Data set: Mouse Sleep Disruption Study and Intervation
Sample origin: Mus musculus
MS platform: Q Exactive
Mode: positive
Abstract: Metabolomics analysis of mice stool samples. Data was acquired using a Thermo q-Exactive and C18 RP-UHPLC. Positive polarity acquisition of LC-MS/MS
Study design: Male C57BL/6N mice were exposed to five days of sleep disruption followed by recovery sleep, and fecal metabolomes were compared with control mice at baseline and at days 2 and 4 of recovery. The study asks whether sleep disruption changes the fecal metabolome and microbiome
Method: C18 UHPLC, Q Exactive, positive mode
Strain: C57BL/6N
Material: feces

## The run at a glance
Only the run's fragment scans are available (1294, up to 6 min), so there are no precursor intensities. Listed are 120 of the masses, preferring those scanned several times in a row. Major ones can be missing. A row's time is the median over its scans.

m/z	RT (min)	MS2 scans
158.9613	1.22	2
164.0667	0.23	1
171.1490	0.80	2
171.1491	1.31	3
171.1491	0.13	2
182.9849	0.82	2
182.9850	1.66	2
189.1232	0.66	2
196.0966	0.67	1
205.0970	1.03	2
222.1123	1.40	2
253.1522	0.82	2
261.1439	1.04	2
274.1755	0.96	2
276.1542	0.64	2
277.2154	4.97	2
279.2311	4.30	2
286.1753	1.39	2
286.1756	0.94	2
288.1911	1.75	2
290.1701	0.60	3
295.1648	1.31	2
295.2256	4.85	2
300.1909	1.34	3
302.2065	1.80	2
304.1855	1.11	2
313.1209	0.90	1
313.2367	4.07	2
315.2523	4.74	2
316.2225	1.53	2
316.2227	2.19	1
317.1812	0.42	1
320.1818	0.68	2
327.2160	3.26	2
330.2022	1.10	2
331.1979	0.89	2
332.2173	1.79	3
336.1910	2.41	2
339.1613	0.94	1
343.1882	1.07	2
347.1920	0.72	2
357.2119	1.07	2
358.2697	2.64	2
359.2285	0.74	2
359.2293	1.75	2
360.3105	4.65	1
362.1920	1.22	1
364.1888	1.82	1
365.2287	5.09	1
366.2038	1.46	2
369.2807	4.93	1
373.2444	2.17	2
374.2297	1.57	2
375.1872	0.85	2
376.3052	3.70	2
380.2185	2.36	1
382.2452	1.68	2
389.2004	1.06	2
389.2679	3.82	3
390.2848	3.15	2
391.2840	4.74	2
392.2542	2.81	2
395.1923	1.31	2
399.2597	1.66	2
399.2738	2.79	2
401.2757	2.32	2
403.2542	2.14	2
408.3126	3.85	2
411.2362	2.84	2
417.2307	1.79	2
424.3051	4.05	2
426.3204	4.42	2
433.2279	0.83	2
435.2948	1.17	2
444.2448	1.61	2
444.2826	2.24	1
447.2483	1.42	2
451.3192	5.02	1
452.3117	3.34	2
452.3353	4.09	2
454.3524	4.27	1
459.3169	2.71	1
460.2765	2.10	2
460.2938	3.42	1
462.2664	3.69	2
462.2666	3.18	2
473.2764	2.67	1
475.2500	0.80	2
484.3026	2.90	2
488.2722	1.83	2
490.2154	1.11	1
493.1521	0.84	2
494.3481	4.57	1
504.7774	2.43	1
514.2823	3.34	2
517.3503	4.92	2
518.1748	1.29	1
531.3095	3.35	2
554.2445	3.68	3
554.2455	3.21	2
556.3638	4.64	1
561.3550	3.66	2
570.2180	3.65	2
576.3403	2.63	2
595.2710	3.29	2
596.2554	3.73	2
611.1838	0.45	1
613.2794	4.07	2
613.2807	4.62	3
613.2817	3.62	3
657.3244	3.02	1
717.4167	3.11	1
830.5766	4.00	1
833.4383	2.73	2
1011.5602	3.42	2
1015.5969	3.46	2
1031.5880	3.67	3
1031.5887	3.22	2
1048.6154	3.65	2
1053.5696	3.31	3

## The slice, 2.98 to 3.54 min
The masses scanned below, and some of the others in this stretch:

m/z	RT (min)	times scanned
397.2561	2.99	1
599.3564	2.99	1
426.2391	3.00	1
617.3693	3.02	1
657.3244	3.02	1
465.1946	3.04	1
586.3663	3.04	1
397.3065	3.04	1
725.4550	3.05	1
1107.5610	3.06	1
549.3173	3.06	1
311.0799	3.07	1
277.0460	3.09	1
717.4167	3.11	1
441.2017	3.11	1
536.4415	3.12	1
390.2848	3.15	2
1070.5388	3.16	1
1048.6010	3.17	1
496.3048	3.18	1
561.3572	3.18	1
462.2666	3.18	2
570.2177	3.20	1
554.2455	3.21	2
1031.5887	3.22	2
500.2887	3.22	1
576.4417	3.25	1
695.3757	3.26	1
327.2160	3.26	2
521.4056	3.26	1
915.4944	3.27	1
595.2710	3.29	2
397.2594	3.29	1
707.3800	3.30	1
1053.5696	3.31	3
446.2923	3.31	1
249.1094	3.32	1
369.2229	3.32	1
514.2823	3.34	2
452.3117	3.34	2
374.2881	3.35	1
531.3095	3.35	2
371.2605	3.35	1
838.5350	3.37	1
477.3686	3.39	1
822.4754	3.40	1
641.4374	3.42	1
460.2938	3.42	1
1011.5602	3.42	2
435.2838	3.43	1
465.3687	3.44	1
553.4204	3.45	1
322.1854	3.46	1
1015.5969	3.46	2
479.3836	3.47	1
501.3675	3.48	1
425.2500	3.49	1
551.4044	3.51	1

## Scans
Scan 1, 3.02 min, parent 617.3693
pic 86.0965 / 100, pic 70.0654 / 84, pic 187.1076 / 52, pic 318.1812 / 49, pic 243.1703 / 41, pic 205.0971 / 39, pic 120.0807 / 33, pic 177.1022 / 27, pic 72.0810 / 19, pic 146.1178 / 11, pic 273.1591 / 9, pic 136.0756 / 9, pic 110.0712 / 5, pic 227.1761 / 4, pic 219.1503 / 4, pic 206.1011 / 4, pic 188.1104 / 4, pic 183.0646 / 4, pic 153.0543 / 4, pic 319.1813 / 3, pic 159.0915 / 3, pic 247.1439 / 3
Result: C31H49N6O7+; most likely C31H48N6O7 as [M+H]+. No structure assigned. Estimated probability 0.94. Likely class: Polypeptides.
Peak assignments:
318.1812: C17H24N3O3+
273.1591: C16H21N2O2+
243.1703: C12H23N2O3+
227.1761: C12H23N2O2+
219.1503: C13H19N2O+
205.0971: C11H13N2O2+
187.1076: C8H15N2O3+
177.1022: C10H13N2O+
146.1178: C7H16NO2+
136.0756: C8H10NO+
120.0807: C8H10N+
110.0712: C5H8N3+
86.0965: C5H12N+
72.0810: C4H10N+
70.0654: C4H8N+

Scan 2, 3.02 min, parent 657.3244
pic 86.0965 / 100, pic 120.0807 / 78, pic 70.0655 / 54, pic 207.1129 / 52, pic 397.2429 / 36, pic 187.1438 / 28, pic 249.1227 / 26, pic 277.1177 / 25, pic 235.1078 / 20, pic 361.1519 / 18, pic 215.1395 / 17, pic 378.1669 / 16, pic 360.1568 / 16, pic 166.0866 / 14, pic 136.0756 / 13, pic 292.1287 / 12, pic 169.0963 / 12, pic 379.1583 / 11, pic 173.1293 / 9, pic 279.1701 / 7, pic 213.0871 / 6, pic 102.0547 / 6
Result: Tentative composition C32H45N6O9+. Estimated probability 0.59.
Peak assignments:
378.1669: C18H24N3O6+
292.1287: C14H18N3O4+
279.1701: C15H23N2O3+
249.1227: C13H17N2O3+
235.1078: C12H15N2O3+
215.1395: C10H19N2O3+
207.1129: C11H15N2O2+
187.1438: C9H19N2O2+
173.1293: C8H17N2O2+
169.0963: C8H13N2O2+
166.0866: C9H12NO2+
136.0756: C8H10NO+
120.0807: C8H10N+
102.0547: C4H8NO2+
86.0965: C5H12N+
70.0655: C4H8N+
Candidates for C32H44N6O9 [M+H]+, with the chance of each:
CC(C)CC(NC(=O)C(Cc1ccccc1)NC(=O)CNC(=O)C(C)NC(=O)C(N)Cc1ccc(O)cc1)C(=O)NC(CO)C(=O)O 44%
none of these 56%

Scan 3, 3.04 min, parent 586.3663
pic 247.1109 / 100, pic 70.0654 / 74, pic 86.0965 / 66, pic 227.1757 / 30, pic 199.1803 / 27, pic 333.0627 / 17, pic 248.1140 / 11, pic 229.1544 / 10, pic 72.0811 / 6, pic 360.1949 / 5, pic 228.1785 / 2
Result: C28H52N5O6S+; most likely C28H51N5O6S as [M+H]+. No structure assigned. Estimated probability 0.99. Likely class: Polypeptides.
Peak assignments:
360.1949: C16H30N3O4S+
229.1544: C11H21N2O3+
227.1757: C12H23N2O2+
199.1803: C11H23N2O+
86.0965: C5H12N+
72.0811: C4H10N+
70.0654: C4H8N+

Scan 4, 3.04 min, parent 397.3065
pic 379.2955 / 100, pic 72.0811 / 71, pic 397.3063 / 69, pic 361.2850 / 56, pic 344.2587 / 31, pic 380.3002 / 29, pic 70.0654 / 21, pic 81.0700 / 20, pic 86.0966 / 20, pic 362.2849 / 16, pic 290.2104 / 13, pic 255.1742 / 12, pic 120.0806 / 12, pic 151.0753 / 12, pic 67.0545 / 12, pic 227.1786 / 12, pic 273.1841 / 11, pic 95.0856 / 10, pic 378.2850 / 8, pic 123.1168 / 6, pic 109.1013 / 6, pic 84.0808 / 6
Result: C22H41N2O4+; most likely C22H40N2O4 as [M+H]+. No structure assigned. Estimated probability 0.96.
Peak assignments:
397.3063: C22H41N2O4+ (precursor)
379.2955: C22H39N2O3+
361.2850: C22H37N2O2+
344.2587: C22H34NO2+
151.0753: C9H11O2+
123.1168: C9H15+
120.0806: C8H10N+
109.1013: C8H13+
95.0856: C7H11+
86.0966: C5H12N+
84.0808: C5H10N+
81.0700: C6H9+
72.0811: C4H10N+
70.0654: C4H8N+
67.0545: C5H7+

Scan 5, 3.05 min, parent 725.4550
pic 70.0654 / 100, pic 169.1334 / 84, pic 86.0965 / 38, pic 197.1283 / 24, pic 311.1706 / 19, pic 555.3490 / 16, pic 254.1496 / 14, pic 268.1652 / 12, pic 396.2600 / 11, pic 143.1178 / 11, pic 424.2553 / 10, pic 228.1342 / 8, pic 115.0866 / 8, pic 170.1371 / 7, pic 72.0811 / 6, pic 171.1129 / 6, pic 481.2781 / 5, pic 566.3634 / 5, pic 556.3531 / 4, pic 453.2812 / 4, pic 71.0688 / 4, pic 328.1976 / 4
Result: C34H61N8O9+; most likely C34H60N8O9 as [M+H]+. No structure assigned. Estimated probability 0.97.
Peak assignments:
268.1652: C13H22N3O3+
254.1496: C12H20N3O3+
228.1342: C10H18N3O3+
197.1283: C10H17N2O2+
171.1129: C8H15N2O2+
169.1334: C9H17N2O+
143.1178: C7H15N2O+
115.0866: C5H11N2O+
86.0965: C5H12N+
72.0811: C4H10N+
70.0654: C4H8N+

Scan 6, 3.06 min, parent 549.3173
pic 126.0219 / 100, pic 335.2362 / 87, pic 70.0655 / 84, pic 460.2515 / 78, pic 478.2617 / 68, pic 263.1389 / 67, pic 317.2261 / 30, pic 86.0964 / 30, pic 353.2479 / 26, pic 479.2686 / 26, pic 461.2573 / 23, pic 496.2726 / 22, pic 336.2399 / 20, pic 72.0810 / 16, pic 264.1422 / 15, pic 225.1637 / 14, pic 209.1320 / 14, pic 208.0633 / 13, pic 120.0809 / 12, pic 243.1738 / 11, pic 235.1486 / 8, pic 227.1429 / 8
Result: Small ions: 120.0809 C8H10N+, 86.0964 C5H12N+, 72.0810 C4H10N+, 70.0655 C4H8N+.

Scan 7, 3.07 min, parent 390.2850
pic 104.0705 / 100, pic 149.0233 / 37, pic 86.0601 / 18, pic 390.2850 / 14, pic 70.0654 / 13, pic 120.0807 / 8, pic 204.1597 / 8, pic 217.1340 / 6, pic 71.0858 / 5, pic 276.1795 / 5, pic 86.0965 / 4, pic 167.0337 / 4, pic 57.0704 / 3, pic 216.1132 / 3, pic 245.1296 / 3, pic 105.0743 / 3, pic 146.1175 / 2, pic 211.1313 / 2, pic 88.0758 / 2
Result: Small ions: 120.0807 C8H10N+, 104.0705 C4H10NO2+, 86.0601 C4H8NO+, 71.0858 C5H11+, 70.0654 C4H8N+.

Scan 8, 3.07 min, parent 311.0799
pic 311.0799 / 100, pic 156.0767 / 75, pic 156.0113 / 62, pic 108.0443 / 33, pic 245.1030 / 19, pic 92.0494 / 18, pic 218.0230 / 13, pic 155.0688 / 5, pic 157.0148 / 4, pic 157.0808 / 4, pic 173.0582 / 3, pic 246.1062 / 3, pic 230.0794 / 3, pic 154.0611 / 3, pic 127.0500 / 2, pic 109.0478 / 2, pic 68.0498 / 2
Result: [M+H]+, C12H14N4O4S, COc1cc(NS(=O)(=O)c2ccc(N)cc2)nc(OC)n1, Sulfadimethoxine [level 2] Alternative with the same formula: Sulfadoxine (COc1ncnc(NS(=O)(=O)c2ccc(N)cc2)c1OC). Belongs to Benzenoids / Benzene and substituted derivatives.
Peak assignments:
311.0799: C12H15N4O4S+ (precursor)
245.1030: C12H13N4O2+
218.0230: C6H8N3O4S+
156.0767: C6H10N3O2+
156.0113: C6H6NO2S+
154.0611: C6H8N3O2+
127.0500: C5H7N2O2+
108.0443: C6H6NO+
92.0494: C6H6N+

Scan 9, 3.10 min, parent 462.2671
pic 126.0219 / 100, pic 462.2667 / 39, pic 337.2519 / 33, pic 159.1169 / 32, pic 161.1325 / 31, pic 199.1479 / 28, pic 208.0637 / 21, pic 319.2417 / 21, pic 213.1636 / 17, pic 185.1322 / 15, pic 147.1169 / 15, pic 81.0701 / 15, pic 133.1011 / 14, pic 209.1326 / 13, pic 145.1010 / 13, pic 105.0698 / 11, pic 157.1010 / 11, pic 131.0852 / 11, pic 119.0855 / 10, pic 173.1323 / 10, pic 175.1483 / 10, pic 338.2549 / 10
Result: Tentative composition C26H40NO4S+. Estimated probability 0.64.
Peak assignments:
462.2667: C26H40NO4S+ (precursor)
337.2519: C24H33O+
319.2417: C24H31+
213.1636: C16H21+
209.1326: C16H17+
208.0637: C7H14NO4S+
199.1479: C15H19+
185.1322: C14H17+
175.1483: C13H19+
173.1323: C13H17+
161.1325: C12H17+
159.1169: C12H15+
157.1010: C12H13+
147.1169: C11H15+
145.1010: C11H13+
133.1011: C10H13+
131.0852: C10H11+
126.0219: C2H8NO3S+
119.0855: C9H11+
105.0698: C8H9+
81.0701: C6H9+

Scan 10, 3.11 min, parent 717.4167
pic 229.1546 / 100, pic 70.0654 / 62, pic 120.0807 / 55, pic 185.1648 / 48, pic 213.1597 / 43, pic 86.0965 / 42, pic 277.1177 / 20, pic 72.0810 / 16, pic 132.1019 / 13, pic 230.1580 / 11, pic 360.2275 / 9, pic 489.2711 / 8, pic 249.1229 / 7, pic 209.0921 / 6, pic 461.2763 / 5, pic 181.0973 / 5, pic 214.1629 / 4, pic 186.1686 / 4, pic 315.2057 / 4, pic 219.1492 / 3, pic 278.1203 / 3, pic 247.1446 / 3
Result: C36H57N6O9+; most likely C36H56N6O9 as [M+H]+. No structure assigned. Estimated probability 0.99. Likely class: Polypeptides.
Peak assignments:
489.2711: C25H37N4O6+
360.2275: C20H30N3O3+
277.1177: C14H17N2O4+
249.1229: C13H17N2O3+
229.1546: C11H21N2O3+
213.1597: C11H21N2O2+
209.0921: C10H13N2O3+
185.1648: C10H21N2O+
181.0973: C9H13N2O2+
132.1019: C6H14NO2+
120.0807: C8H10N+
86.0965: C5H12N+
72.0810: C4H10N+
70.0654: C4H8N+

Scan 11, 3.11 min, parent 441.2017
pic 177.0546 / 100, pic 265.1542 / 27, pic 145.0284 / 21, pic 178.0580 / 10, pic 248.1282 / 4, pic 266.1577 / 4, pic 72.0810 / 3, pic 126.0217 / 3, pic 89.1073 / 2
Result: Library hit: Diferuloyl putrescine; C24H28N2O6; [M+H]+; COc1cc(C=CC(=O)NCCCCNC(=O)C=Cc2ccc(O)c(OC)c2)ccc1O. Class: Phenols.
Peak assignments:
265.1542: C14H21N2O3+
248.1282: C14H18NO3+
177.0546: C10H9O3+ feruloyl acylium
145.0284: C9H5O2+

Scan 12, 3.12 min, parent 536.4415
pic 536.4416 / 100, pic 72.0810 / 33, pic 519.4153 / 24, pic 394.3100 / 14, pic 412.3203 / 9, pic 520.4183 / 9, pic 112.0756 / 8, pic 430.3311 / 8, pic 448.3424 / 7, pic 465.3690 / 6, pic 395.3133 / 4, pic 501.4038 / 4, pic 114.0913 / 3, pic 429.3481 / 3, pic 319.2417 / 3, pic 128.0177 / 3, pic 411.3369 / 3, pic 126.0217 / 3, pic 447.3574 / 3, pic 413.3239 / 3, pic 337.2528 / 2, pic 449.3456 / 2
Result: Composition C31H58N3O4+; not identified further. Estimated probability 1.00. Likely class: Steroids and steroid derivatives.
Peak assignments:
536.4416: C31H58N3O4+ (precursor)
519.4153: C31H55N2O4+
501.4038: C31H53N2O3+
465.3690: C27H49N2O4+
448.3424: C27H46NO4+
447.3574: C27H47N2O3+
114.0913: C6H12NO+
112.0756: C6H10NO+
72.0810: C4H10N+

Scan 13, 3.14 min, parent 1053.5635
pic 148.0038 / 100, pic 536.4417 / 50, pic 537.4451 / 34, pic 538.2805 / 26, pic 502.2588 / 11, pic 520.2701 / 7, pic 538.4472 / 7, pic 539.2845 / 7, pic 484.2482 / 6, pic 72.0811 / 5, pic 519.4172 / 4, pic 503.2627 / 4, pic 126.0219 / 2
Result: Composition C52H90N2NaO14S2+; not identified further. Another ion of the same compound would help confirm this. Estimated probability 0.96.
Peak assignments:
72.0811: C4H10N+

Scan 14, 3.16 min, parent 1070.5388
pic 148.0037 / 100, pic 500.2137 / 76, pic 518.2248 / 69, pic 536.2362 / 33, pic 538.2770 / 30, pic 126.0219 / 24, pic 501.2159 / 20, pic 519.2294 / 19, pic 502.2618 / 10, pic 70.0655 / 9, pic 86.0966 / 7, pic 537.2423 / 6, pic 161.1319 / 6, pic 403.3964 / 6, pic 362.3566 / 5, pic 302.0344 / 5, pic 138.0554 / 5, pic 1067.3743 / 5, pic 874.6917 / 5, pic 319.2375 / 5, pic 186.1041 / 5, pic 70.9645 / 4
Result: Small ions: 161.1319 C12H17+, 138.0554 C7H8NO2+, 86.0966 C5H12N+, 70.0655 C4H8N+.

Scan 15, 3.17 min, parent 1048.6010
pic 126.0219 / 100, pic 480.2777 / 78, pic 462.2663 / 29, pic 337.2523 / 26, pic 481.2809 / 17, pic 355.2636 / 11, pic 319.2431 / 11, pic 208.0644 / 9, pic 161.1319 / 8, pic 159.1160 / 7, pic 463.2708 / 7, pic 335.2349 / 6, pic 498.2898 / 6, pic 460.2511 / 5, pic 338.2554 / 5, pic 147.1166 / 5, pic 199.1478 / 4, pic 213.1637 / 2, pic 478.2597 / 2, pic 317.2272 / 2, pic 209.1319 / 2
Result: Small ions: 161.1319 C12H17+, 159.1160 C12H15+.

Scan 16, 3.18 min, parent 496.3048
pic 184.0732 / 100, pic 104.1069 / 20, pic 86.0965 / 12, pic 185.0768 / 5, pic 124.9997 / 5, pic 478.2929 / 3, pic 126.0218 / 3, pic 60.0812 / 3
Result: Lipid PC 15:0 (C23H46NO8P, [M+H]+); chains and positions are not fixed. Estimated probability 0.95.
Peak assignments:
184.0732: C5H15NO4P+
124.9997: C2H6O4P+
104.1069: C5H14NO+
86.0965: C5H12N+

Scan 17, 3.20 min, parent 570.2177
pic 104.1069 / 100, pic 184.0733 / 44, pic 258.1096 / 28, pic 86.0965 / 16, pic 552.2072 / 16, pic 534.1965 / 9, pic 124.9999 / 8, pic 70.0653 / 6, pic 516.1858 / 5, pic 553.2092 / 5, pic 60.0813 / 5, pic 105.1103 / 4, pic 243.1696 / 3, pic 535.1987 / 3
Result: Losses from the precursor: H2O to 552.2072. Small ions: 104.1069 C5H14NO+, 86.0965 C5H12N+, 70.0653 C4H8N+. Candidate ion formulas, none certain: C25H37N3O10P+ 0.12.

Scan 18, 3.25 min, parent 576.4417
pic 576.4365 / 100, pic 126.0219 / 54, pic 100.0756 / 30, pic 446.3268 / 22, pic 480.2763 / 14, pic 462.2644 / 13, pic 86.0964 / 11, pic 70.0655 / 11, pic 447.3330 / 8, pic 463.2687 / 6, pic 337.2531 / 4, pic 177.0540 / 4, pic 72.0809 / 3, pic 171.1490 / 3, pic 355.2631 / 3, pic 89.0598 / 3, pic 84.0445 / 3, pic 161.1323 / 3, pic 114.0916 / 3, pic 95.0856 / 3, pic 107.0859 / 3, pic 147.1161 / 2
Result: Small ions: 89.0598 C4H9O2+, 86.0964 C5H12N+, 84.0445 C4H6NO+, 72.0809 C4H10N+, 70.0655 C4H8N+.

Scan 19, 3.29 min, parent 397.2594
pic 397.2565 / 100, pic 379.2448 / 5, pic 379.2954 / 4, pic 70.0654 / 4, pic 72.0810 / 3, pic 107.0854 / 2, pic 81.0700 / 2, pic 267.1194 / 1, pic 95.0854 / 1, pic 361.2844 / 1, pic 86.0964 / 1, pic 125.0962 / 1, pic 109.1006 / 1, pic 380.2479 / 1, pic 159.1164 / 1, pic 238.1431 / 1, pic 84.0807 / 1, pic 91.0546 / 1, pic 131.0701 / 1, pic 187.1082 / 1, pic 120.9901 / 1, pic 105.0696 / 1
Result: Losses from the precursor: HCl to 361.2844. Small ions: 159.1164 C12H15+, 125.0962 C8H13O+, 109.1006 C8H13+, 107.0854 C8H11+, 105.0696 C8H9+, 95.0854 C7H11+, 91.0546 C7H7+, 86.0964 C5H12N+, 84.0807 C5H10N+, 81.0700 C6H9+, 72.0810 C4H10N+, 70.0654 C4H8N+.

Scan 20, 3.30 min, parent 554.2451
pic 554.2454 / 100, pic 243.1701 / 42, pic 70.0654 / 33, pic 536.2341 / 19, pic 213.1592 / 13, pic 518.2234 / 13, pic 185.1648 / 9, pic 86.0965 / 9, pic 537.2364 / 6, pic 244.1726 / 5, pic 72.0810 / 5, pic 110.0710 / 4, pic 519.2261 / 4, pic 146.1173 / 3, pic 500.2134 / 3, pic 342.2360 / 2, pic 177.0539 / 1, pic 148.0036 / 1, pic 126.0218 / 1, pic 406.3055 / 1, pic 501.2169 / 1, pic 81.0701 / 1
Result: Losses from the precursor: H2O to 536.2341, 2 H2O to 518.2234. Small ions: 110.0710 C5H8N3+, 86.0965 C5H12N+, 72.0810 C4H10N+, 70.0654 C4H8N+. Candidate ion formulas, none certain: C30H34F2N3O5+ 0.17.

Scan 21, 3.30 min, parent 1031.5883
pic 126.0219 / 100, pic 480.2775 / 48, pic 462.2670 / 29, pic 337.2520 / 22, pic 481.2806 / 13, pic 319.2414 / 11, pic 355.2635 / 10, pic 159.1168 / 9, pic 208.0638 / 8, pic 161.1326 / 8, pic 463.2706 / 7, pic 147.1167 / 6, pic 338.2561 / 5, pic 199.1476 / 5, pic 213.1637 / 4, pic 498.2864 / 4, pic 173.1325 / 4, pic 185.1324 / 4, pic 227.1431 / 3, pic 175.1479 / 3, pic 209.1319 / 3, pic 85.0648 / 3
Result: Composition C52H91N2O14S2+; not identified further. Estimated probability 1.00. Likely class: Steroids and steroid derivatives.
Peak assignments:
355.2635: C24H35O2+
208.0638: C7H14NO4S+
199.1476: C15H19+
161.1326: C12H17+
159.1168: C12H15+
147.1167: C11H15+
126.0219: C2H8NO3S+

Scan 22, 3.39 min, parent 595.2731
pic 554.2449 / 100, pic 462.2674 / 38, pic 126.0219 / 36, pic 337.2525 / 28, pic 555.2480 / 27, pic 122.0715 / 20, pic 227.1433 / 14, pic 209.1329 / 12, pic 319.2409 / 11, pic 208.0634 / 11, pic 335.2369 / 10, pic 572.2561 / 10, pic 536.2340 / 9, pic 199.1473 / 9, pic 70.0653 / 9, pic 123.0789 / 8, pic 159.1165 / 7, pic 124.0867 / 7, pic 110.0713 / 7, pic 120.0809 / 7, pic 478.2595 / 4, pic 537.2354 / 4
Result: Small ions: 159.1165 C12H15+, 120.0809 C8H10N+, 70.0653 C4H8N+.

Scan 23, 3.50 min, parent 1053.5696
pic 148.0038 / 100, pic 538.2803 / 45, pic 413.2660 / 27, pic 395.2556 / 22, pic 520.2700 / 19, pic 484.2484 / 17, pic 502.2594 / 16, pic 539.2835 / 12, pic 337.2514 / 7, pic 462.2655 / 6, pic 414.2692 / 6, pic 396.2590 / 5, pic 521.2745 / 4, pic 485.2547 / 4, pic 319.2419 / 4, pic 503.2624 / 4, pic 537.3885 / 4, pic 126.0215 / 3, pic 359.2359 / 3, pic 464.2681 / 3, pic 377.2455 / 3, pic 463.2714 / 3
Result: Composition C52H90N2NaO14S2+; not identified further. Estimated probability 1.00. Likely class: Steroids and steroid derivatives.

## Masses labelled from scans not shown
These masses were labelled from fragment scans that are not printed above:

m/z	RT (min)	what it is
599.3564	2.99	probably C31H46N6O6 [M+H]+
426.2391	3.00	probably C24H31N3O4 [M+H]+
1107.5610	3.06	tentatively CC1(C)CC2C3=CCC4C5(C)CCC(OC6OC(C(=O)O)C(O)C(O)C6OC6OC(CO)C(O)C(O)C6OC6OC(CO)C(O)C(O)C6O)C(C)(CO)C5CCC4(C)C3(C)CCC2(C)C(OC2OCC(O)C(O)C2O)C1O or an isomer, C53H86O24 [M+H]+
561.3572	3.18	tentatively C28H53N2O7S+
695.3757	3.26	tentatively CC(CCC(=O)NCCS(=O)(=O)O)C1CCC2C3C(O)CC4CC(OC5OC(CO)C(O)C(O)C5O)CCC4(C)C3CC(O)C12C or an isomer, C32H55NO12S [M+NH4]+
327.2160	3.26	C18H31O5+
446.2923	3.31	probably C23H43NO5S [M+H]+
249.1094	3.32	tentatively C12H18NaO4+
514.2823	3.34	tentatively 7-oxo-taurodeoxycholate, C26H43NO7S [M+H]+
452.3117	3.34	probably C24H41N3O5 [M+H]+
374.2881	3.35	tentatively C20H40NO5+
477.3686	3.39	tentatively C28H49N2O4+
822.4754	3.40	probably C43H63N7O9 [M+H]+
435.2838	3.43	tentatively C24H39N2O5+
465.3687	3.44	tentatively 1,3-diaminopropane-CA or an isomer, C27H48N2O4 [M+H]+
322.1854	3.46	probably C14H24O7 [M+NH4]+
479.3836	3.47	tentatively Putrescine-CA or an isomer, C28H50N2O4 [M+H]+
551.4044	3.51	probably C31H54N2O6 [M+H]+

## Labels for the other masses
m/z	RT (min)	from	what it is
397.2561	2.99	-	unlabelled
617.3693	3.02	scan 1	probably C31H48N6O7 [M+H]+
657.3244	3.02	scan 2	tentatively C32H45N6O9+
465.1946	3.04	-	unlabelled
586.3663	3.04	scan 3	probably C28H51N5O6S [M+H]+
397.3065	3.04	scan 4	probably C22H40N2O4 [M+H]+
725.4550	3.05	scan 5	probably C34H60N8O9 [M+H]+
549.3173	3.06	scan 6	unlabelled
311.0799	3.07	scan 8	putatively Sulfadimethoxine or an isomer, C12H14N4O4S [M+H]+, often an added standard
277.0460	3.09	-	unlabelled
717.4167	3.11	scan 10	probably C36H56N6O9 [M+H]+
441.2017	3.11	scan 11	putatively Diferuloyl putrescine, C24H28N2O6 [M+H]+
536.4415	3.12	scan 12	C31H58N3O4+
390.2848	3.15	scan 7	unlabelled
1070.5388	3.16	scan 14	unlabelled
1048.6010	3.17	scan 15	unlabelled
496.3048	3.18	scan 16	PC 15:0, C23H46NO8P [M+H]+
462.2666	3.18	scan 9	tentatively C26H40NO4S+
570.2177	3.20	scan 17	unlabelled
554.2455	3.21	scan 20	unlabelled
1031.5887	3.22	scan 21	C52H91N2O14S2+
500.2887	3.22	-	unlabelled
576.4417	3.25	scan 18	unlabelled
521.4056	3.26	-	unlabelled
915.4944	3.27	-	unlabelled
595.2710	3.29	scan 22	unlabelled
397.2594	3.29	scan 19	unlabelled
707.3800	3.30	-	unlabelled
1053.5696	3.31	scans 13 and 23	probably C52H90N2NaO14S2+
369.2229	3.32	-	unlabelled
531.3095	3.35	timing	probably [M+NH4]+ of the molecule that gives 514.2823 (tentatively 7-oxo-taurodeoxycholate)
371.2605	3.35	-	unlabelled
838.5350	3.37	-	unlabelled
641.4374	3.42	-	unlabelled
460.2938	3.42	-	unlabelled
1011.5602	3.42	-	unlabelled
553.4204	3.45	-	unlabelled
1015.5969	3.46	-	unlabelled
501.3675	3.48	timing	probably [M+Na]+ of the molecule that gives 479.3836 (tentatively Putrescine-CA or an isomer)
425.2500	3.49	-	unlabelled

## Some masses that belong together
- At 3.34 min, 2 masses probably come from one molecule, tentatively 7-oxo-taurodeoxycholate (C26H43NO7S): 514.2823 [M+H]+ and 531.3095 [M+NH4]+.
- At 3.47 min, 2 masses probably come from one molecule, tentatively Putrescine-CA or an isomer (C28H50N2O4): 479.3836 [M+H]+ and 501.3675 [M+Na]+.